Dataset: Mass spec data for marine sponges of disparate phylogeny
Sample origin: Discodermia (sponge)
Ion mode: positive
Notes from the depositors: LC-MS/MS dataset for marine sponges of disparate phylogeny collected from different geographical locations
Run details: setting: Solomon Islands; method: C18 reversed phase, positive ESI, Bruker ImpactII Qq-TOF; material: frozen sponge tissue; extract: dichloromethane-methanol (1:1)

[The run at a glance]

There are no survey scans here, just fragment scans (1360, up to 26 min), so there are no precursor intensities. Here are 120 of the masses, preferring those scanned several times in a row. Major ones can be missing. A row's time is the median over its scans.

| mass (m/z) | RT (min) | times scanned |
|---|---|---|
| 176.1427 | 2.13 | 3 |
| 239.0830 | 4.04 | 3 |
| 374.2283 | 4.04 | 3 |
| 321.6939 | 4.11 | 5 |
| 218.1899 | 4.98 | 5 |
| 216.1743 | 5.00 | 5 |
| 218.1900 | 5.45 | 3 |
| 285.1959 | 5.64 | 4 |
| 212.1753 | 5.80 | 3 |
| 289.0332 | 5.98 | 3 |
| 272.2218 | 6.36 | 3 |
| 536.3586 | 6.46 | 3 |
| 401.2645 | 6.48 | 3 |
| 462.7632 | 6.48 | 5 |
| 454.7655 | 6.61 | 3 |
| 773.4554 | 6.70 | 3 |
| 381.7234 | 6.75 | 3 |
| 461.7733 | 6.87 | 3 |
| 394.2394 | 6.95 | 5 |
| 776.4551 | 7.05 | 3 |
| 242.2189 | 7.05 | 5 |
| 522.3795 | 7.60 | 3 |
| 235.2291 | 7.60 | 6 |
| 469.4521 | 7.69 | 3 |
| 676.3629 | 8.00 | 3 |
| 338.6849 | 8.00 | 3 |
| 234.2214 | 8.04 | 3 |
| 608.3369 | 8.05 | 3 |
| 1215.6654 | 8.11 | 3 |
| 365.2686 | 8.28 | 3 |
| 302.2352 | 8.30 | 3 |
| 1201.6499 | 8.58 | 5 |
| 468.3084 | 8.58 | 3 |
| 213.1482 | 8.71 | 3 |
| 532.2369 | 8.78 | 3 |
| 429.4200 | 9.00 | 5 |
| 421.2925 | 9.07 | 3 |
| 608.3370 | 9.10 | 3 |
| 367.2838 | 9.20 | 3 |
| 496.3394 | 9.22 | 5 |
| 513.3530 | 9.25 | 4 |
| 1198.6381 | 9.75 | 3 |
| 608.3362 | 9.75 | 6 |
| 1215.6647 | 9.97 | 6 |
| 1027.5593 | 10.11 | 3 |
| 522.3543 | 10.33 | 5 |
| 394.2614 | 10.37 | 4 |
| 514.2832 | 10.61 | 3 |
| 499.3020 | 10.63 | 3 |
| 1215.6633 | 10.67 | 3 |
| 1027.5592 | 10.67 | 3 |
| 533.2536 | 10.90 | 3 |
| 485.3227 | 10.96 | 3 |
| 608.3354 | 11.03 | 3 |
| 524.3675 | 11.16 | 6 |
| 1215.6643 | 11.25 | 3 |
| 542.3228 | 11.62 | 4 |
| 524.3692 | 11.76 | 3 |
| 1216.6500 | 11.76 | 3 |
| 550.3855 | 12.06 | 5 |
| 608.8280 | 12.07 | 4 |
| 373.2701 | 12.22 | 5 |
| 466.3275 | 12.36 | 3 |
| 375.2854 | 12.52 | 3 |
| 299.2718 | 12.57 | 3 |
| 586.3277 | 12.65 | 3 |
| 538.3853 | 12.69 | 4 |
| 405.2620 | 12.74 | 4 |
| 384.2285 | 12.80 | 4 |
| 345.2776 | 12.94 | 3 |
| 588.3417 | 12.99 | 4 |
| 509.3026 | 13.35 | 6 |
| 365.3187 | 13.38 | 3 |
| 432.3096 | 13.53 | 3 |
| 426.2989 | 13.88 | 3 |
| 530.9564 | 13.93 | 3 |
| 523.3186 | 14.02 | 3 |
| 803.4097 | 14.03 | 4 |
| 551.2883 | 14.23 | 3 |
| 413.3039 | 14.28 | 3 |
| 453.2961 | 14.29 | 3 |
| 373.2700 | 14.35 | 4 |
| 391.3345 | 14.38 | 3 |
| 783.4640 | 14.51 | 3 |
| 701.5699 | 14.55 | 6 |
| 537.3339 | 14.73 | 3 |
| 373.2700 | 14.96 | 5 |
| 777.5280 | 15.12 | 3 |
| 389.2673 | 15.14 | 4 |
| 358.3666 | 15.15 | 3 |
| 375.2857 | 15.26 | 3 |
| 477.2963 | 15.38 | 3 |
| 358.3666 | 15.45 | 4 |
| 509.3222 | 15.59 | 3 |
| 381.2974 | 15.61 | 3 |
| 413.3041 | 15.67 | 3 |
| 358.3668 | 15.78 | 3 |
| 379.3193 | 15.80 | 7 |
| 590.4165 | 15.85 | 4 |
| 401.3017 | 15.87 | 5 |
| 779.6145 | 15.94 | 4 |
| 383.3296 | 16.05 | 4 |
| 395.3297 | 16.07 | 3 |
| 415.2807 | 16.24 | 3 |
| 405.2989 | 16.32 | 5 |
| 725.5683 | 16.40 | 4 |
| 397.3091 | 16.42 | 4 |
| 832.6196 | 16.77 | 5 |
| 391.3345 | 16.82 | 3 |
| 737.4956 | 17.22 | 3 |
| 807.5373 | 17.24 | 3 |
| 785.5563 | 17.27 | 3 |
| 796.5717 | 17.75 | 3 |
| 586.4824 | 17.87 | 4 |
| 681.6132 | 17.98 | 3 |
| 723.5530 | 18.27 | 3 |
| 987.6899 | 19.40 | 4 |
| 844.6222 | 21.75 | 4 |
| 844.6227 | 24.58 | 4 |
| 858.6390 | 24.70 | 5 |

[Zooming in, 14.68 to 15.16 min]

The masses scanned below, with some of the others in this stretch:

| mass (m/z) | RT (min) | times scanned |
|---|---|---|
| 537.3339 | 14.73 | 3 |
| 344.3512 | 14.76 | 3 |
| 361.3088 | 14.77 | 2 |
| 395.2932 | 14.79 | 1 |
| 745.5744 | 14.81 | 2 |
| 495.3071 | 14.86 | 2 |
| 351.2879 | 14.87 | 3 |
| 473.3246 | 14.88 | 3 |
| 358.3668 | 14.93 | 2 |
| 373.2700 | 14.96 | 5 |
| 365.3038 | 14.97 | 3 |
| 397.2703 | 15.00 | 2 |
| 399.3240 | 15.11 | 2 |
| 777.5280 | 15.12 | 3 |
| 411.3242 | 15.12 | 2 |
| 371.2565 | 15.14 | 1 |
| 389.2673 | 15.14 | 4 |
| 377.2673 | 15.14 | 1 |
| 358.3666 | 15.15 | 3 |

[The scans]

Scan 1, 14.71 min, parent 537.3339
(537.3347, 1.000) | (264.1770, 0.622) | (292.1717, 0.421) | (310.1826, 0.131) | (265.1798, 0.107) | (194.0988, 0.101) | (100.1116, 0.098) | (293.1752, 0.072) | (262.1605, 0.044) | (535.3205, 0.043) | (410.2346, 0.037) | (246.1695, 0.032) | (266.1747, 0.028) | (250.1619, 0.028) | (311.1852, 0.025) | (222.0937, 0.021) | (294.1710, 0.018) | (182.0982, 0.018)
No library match. Tentative formulas, best first: C29H49N2O5S+ 0.23. Small ions: 100.1116 C6H14N+.

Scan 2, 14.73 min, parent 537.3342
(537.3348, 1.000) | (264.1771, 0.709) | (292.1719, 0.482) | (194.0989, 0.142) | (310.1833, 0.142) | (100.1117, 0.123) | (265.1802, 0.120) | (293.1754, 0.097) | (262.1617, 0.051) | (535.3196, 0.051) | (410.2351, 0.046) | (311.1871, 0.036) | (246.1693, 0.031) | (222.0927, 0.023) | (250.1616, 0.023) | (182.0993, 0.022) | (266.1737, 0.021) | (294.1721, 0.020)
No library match. Tentative formulas, best first: C29H49N2O5S+ 0.28. Small ions: 100.1117 C6H14N+.

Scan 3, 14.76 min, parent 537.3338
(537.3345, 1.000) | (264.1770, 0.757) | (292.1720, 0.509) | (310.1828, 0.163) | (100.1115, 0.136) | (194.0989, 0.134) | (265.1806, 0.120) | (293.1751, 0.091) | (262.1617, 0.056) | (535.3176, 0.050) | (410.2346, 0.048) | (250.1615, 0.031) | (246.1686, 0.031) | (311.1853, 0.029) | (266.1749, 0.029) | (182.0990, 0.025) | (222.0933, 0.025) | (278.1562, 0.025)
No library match. Tentative formulas, best first: C29H49N2O5S+ 0.23. Small ions: 100.1115 C6H14N+.

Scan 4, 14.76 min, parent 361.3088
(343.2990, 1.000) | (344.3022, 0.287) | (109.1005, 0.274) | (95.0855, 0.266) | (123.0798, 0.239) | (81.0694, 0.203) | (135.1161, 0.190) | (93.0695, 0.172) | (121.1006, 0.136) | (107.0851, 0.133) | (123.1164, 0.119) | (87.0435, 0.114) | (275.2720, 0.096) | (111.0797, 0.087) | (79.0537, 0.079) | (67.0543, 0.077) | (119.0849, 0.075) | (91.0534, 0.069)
Ion formula probably C24H41O2+. Confidence 0.65.
Fragment ions: 343.2990: C24H39O+ (loss of H2O); 275.2720: C20H35+ (loss of C4H6O2); 135.1161: C10H15+; 123.1164: C9H15+; 123.0798: C8H11O+; 121.1006: C9H13+; 119.0849: C9H11+; 111.0797: C7H11O+; 109.1005: C8H13+; 107.0851: C8H11+; 95.0855: C7H11+; 93.0695: C7H9+; 91.0534: C7H7+; 87.0435: C4H7O2+; 81.0694: C6H9+; 79.0537: C6H7+; 67.0543: C5H7+

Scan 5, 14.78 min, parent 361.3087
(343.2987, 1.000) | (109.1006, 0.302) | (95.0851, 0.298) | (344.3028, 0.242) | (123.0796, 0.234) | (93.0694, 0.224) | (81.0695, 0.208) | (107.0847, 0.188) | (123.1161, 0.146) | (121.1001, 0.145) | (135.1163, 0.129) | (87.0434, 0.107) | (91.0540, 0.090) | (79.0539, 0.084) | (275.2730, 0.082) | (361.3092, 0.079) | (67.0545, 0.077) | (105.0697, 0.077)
Ion formula probably C24H41O2+. Confidence 0.65.
Fragment ions: 361.3092: C24H41O2+ (precursor); 343.2987: C24H39O+ (loss of H2O); 275.2730: C20H35+ (loss of C4H6O2); 135.1163: C10H15+; 123.1161: C9H15+; 123.0796: C8H11O+; 121.1001: C9H13+; 109.1006: C8H13+; 107.0847: C8H11+; 105.0697: C8H9+; 95.0851: C7H11+; 93.0694: C7H9+; 91.0540: C7H7+; 87.0434: C4H7O2+; 81.0695: C6H9+; 79.0539: C6H7+; 67.0545: C5H7+

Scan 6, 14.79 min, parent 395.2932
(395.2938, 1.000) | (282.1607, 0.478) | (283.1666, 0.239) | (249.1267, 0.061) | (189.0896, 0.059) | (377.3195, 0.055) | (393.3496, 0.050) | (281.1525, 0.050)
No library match. Tentative formulas, best first: C27H39O2+ 0.77. Under C27H39O2+: fragment formulas: 281.1525 C19H21O2+, 189.0896 C12H13O2+.

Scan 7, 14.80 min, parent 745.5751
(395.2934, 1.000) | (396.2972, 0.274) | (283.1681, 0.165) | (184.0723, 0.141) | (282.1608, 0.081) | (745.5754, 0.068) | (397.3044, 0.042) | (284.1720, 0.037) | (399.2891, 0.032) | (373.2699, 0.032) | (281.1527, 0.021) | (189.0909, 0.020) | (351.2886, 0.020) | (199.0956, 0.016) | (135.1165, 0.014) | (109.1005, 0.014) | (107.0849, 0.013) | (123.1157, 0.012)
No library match. Tentative formulas, best first: C42H82O8P+ 0.24.

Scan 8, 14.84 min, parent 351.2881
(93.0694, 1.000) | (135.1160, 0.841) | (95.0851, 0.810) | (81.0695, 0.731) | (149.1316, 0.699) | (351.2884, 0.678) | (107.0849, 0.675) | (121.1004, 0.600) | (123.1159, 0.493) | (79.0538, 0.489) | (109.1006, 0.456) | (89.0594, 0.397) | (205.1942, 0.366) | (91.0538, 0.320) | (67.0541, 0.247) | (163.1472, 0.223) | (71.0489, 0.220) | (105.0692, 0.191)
Ion formula C22H39O3+; adduct and structure open. Confidence 0.95.
Fragment ions: 351.2884: C22H39O3+ (precursor); 205.1942: C15H25+; 163.1472: C12H19+; 149.1316: C11H17+; 135.1160: C10H15+; 123.1159: C9H15+; 121.1004: C9H13+; 109.1006: C8H13+; 107.0849: C8H11+; 105.0692: C8H9+; 95.0851: C7H11+; 93.0694: C7H9+; 91.0538: C7H7+; 81.0695: C6H9+; 79.0538: C6H7+; 71.0489: C4H7O+; 67.0541: C5H7+

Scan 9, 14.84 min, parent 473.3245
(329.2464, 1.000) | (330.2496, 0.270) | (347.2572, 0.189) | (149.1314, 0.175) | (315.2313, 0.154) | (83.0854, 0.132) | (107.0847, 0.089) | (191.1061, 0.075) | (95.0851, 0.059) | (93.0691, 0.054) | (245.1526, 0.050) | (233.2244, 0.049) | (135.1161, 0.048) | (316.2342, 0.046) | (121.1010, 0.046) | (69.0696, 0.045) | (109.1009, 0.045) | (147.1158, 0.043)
Ion formula probably C29H45O5+. Confidence 0.79.
Fragment ions: 347.2572: C22H35O3+; 329.2464: C22H33O2+; 315.2313: C21H31O2+; 245.1526: C16H21O2+; 233.2244: C17H29+; 191.1061: C12H15O2+; 149.1314: C11H17+; 147.1158: C11H15+; 135.1161: C10H15+; 121.1010: C9H13+; 109.1009: C8H13+; 107.0847: C8H11+; 95.0851: C7H11+; 93.0691: C7H9+; 83.0854: C6H11+; 69.0696: C5H9+

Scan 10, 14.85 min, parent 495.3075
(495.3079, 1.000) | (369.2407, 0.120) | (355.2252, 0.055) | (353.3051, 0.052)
Ion formula probably C29H44NaO5+. Another ion of the same compound would help confirm this. Confidence 0.77.
Fragment ions: 495.3079: C29H44NaO5+ (precursor); 353.3051: C22H41O3+

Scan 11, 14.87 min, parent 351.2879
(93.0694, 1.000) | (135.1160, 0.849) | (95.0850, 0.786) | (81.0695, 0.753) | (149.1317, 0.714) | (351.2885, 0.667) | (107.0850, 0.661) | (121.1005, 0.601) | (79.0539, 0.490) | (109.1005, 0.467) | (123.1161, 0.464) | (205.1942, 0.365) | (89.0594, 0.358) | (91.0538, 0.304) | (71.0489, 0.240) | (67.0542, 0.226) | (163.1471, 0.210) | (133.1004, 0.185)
Ion formula C22H39O3+; adduct and structure open. Confidence 0.95.
Fragment ions: 351.2885: C22H39O3+ (precursor); 205.1942: C15H25+; 163.1471: C12H19+; 149.1317: C11H17+; 135.1160: C10H15+; 133.1004: C10H13+; 123.1161: C9H15+; 121.1005: C9H13+; 109.1005: C8H13+; 107.0850: C8H11+; 95.0850: C7H11+; 93.0694: C7H9+; 91.0538: C7H7+; 81.0695: C6H9+; 79.0539: C6H7+; 71.0489: C4H7O+; 67.0542: C5H7+

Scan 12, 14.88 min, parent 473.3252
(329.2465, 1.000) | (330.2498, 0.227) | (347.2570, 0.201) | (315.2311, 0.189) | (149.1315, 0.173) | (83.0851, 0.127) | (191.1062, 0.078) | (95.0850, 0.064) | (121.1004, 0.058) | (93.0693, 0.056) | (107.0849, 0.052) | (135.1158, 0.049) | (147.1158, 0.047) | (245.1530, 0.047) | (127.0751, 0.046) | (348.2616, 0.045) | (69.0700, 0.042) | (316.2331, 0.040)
Ion formula probably C29H45O5+. Confidence 0.79.
Fragment ions: 347.2570: C22H35O3+; 329.2465: C22H33O2+; 315.2311: C21H31O2+; 245.1530: C16H21O2+; 191.1062: C12H15O2+; 149.1315: C11H17+; 147.1158: C11H15+; 135.1158: C10H15+; 127.0751: C7H11O2+; 121.1004: C9H13+; 107.0849: C8H11+; 95.0850: C7H11+; 93.0693: C7H9+; 83.0851: C6H11+; 69.0700: C5H9+

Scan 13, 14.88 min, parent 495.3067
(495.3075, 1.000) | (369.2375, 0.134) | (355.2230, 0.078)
Ion formula probably C29H44NaO5+. Another ion of the same compound would help confirm this. Confidence 0.77.
Fragment ions: 495.3075: C29H44NaO5+ (precursor); 369.2375: C22H34NaO3+

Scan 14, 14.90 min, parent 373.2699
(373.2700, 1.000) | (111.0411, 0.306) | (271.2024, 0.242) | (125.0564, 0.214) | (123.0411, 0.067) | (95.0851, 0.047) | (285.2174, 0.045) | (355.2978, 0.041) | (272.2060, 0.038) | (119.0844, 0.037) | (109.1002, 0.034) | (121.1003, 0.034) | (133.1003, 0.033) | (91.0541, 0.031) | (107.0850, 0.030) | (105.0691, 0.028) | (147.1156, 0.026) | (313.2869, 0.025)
Likely formula C22H38O3 ([M+Na]+, ion C22H38NaO3+). Confidence 0.85.
Fragment ions: 373.2700: C22H38NaO3+ (precursor); 285.2174: C18H30NaO+ (loss of C4H8O2); 271.2024: C17H28NaO+; 147.1156: C11H15+; 133.1003: C10H13+; 125.0564: C5H10NaO2+; 123.0411: C5H8NaO2+; 121.1003: C9H13+; 119.0844: C9H11+; 111.0411: C4H8NaO2+; 109.1002: C8H13+; 107.0850: C8H11+; 105.0691: C8H9+; 95.0851: C7H11+; 91.0541: C7H7+

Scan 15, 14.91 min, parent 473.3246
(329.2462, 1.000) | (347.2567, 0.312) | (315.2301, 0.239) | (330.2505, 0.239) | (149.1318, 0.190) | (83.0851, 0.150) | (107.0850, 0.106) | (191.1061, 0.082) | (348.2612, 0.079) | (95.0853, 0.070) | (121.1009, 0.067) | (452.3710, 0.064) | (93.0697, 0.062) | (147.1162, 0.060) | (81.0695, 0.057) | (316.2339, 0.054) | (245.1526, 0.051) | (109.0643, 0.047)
Ion formula probably C29H45O5+. Confidence 0.79.
Fragment ions: 347.2567: C22H35O3+; 329.2462: C22H33O2+; 315.2301: C21H31O2+; 245.1526: C16H21O2+; 191.1061: C12H15O2+; 149.1318: C11H17+; 147.1162: C11H15+; 121.1009: C9H13+; 109.0643: C7H9O+; 107.0850: C8H11+; 95.0853: C7H11+; 93.0697: C7H9+; 83.0851: C6H11+; 81.0695: C6H9+

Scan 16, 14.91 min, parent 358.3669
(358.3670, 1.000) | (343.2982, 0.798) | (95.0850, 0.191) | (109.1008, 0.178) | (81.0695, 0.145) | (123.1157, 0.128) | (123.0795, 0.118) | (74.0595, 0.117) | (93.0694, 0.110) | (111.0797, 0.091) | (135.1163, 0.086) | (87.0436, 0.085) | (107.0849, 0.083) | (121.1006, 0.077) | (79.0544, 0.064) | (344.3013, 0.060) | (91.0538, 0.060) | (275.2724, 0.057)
Ion formula probably C22H48NO2+. A better scan would help confirm this. Confidence 0.72.
Fragment ions: 358.3670: C22H48NO2+ (precursor); 135.1163: C10H15+; 123.1157: C9H15+; 121.1006: C9H13+; 111.0797: C7H11O+; 109.1008: C8H13+; 107.0849: C8H11+; 95.0850: C7H11+; 93.0694: C7H9+; 87.0436: C4H7O2+; 81.0695: C6H9+; 79.0544: C6H7+; 74.0595: C3H8NO+

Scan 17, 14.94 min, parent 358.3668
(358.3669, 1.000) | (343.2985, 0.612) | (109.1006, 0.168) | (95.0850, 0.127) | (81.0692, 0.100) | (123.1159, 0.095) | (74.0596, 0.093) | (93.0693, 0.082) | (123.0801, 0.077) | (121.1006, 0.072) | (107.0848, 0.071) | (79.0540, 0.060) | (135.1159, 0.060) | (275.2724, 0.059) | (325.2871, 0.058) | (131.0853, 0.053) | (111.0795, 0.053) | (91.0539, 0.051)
Likely formula C22H47NO2 ([M+H]+, ion C22H48NO2+). A better scan would help confirm this. Confidence 0.71.
Fragment ions: 358.3669: C22H48NO2+ (precursor); 135.1159: C10H15+; 123.1159: C9H15+; 121.1006: C9H13+; 111.0795: C7H11O+; 109.1006: C8H13+; 107.0848: C8H11+; 95.0850: C7H11+; 93.0693: C7H9+; 81.0692: C6H9+; 79.0540: C6H7+; 74.0596: C3H8NO+

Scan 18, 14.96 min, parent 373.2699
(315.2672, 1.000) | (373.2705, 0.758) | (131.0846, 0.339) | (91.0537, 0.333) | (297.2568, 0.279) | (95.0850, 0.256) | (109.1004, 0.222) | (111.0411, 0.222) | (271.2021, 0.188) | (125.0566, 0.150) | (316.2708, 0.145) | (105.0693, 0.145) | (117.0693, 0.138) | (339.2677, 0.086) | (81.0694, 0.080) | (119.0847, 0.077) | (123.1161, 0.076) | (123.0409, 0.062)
Likely formula C22H38O3 ([M+Na]+, ion C22H38NaO3+). A better scan would help confirm this. Confidence 0.89.
Fragment ions: 373.2705: C22H38NaO3+ (precursor); 315.2672: C22H35O+; 297.2568: C22H33+; 271.2021: C17H28NaO+; 131.0846: C10H11+; 125.0566: C5H10NaO2+; 123.1161: C9H15+; 123.0409: C5H8NaO2+; 119.0847: C9H11+; 117.0693: C9H9+; 111.0411: C4H8NaO2+; 109.1004: C8H13+; 105.0693: C8H9+; 95.0850: C7H11+; 91.0537: C7H7+; 81.0694: C6H9+

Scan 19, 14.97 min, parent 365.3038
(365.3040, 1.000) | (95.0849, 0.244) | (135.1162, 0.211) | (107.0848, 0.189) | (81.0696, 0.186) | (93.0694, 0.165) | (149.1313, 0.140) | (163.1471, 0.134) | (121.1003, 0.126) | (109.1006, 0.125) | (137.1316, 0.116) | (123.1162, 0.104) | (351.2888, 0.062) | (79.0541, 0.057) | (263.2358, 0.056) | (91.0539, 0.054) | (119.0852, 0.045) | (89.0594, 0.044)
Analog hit: MG 18:1 | [M+H-H2O]+ | delta +26.0157 | +C2H2. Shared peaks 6, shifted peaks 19. That gives C23H41O3+. Treat the relationship as a lead only.
Fragment ions: 365.3040: C23H41O3+ (precursor); 163.1471: C12H19+; 149.1313: C11H17+; 137.1316: C10H17+; 135.1162: C10H15+; 123.1162: C9H15+; 121.1003: C9H13+; 119.0852: C9H11+; 109.1006: C8H13+; 107.0848: C8H11+; 95.0849: C7H11+; 93.0694: C7H9+; 91.0539: C7H7+; 81.0696: C6H9+; 79.0541: C6H7+

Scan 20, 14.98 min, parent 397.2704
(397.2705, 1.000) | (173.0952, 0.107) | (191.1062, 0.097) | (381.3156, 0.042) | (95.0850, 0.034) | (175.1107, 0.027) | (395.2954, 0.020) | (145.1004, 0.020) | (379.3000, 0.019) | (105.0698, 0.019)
Ion formula probably C24H38NaO3+. Confidence 0.51.
Fragment ions: 397.2705: C24H38NaO3+ (precursor); 191.1062: C12H15O2+; 175.1107: C12H15O+; 173.0952: C12H13O+; 145.1004: C11H13+; 105.0698: C8H9+; 95.0850: C7H11+

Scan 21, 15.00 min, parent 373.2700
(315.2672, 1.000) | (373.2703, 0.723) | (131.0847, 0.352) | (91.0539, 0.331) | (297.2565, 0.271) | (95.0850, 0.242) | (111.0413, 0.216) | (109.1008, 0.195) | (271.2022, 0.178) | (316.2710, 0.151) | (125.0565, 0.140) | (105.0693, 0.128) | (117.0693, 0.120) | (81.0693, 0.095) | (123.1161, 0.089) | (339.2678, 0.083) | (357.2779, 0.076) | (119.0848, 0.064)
Likely formula C22H38O3 ([M+Na]+, ion C22H38NaO3+). A better scan would help confirm this. Confidence 0.88.
Fragment ions: 373.2703: C22H38NaO3+ (precursor); 315.2672: C22H35O+; 297.2565: C22H33+; 271.2022: C17H28NaO+; 131.0847: C10H11+; 125.0565: C5H10NaO2+; 123.1161: C9H15+; 119.0848: C9H11+; 117.0693: C9H9+; 111.0413: C4H8NaO2+; 109.1008: C8H13+; 105.0693: C8H9+; 95.0850: C7H11+; 91.0539: C7H7+; 81.0693: C6H9+

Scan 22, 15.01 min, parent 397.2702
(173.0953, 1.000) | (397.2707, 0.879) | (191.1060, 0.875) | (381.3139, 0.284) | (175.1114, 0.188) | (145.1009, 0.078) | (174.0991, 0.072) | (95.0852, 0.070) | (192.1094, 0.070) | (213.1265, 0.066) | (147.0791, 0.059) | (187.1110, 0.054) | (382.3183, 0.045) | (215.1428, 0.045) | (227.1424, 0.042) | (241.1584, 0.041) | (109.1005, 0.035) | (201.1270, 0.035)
Ion formula probably C24H38NaO3+. Confidence 0.51.
Fragment ions: 397.2707: C24H38NaO3+ (precursor); 241.1584: C17H21O+; 227.1424: C16H19O+; 215.1428: C15H19O+; 213.1265: C15H17O+; 191.1060: C12H15O2+; 187.1110: C13H15O+; 175.1114: C12H15O+; 173.0953: C12H13O+; 147.0791: C10H11O+; 145.1009: C11H13+; 95.0852: C7H11+

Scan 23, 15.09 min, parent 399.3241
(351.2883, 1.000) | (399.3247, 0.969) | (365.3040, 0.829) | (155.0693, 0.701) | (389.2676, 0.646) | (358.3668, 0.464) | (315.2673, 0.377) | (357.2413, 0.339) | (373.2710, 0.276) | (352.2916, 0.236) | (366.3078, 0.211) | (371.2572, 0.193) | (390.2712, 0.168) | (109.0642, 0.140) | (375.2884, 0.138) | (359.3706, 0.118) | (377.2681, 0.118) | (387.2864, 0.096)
Ion formula probably C27H43O2+. Some main peaks are unassigned, so the spectrum may be mixed.

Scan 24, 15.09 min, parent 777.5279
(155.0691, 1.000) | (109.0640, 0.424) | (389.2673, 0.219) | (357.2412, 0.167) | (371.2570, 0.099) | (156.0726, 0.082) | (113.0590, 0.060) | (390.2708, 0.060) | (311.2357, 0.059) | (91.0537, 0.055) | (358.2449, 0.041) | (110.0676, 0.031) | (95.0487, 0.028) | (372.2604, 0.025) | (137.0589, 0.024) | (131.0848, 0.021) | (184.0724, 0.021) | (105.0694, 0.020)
Ion formula probably C48H73O8+. Another ion of the same compound would help confirm this. Confidence 0.54.
Fragment ions: 389.2673: C24H37O4+; 371.2570: C24H35O3+; 357.2412: C23H33O3+; 311.2357: C22H31O+; 155.0691: C8H11O3+; 113.0590: C6H9O2+; 109.0640: C7H9O+; 91.0537: C7H7+

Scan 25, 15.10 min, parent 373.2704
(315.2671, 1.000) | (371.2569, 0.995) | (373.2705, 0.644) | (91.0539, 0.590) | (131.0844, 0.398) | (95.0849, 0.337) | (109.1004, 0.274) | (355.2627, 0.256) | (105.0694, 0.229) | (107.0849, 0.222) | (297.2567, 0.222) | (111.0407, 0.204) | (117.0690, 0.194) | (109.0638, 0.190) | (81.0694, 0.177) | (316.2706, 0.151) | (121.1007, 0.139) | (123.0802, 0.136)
Likely formula C22H38O3 ([M+Na]+, ion C22H38NaO3+). A better scan would help confirm this. Confidence 0.86.
Fragment ions: 373.2705: C22H38NaO3+ (precursor); 315.2671: C22H35O+; 297.2567: C22H33+; 131.0844: C10H11+; 123.0802: C8H11O+; 121.1007: C9H13+; 117.0690: C9H9+; 111.0407: C4H8NaO2+; 109.1004: C8H13+; 109.0638: C7H9O+; 107.0849: C8H11+; 105.0694: C8H9+; 95.0849: C7H11+; 91.0539: C7H7+; 81.0694: C6H9+

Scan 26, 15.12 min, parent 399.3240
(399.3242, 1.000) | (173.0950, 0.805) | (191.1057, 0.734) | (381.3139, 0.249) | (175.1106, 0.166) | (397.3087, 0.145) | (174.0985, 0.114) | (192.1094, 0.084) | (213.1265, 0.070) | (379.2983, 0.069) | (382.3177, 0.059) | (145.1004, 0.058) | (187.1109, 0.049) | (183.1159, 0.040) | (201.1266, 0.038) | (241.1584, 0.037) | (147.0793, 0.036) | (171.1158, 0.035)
[M+H]+ of C27H42O2; a weak lead is CC(C)CCCC(C)C1CCC2C3=C(CCC21C)C1(C)CCC(O)CC1=CC3=O or something close to it. Confidence 0.51.
Fragment ions: 399.3242: C27H43O2+ (precursor); 381.3139: C27H41O+ (loss of H2O); 241.1584: C17H21O+; 213.1265: C15H17O+; 201.1266: C14H17O+; 191.1057: C12H15O2+; 187.1109: C13H15O+; 183.1159: C14H15+; 175.1106: C12H15O+; 173.0950: C12H13O+; 171.1158: C13H15+; 147.0793: C10H11O+; 145.1004: C11H13+
Chance of each structure for C27H42O2 [M+H]+: CC(C)CCCC(C)C1CCC2C3=C(CCC21C)C1(C)CCC(O)CC1=CC3=O, p=0.44; CC1=C(C=CC2=CCCC3(C)C2CCC3C(C)CCCC(C)C)CC(O)CC1=O, p=0.07; none of these, p=0.49

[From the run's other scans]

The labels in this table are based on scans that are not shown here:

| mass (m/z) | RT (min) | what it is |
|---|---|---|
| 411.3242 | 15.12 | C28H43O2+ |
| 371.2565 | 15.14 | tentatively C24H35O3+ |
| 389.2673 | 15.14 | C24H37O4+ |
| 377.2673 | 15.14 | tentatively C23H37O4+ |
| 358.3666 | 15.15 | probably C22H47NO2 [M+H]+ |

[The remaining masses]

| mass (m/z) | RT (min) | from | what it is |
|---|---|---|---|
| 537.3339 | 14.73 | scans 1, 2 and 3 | unassigned |
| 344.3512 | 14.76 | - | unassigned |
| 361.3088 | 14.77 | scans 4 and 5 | tentatively C24H41O2+ |
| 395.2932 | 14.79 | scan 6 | unassigned |
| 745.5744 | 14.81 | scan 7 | unassigned |
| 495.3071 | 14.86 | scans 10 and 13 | tentatively C29H44NaO5+ |
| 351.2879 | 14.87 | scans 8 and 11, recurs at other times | C22H39O3+ (perhaps background, or a peak's tail) |
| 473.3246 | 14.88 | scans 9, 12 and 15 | tentatively C29H45O5+ |
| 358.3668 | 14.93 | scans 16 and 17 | probably C22H47NO2 [M+H]+ |
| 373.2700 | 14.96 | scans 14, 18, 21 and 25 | probably C22H38O3 [M+Na]+ |
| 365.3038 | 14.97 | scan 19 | C23H41O3+ |
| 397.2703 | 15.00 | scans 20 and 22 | tentatively C24H38NaO3+ |
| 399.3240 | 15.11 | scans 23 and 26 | tentatively CC(C)CCCC(C)C1CCC2C3=C(CCC21C)C1(C)CCC(O)CC1=CC3=O or an isomer, C27H42O2 [M+H]+ |
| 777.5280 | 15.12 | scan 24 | tentatively C48H73O8+ |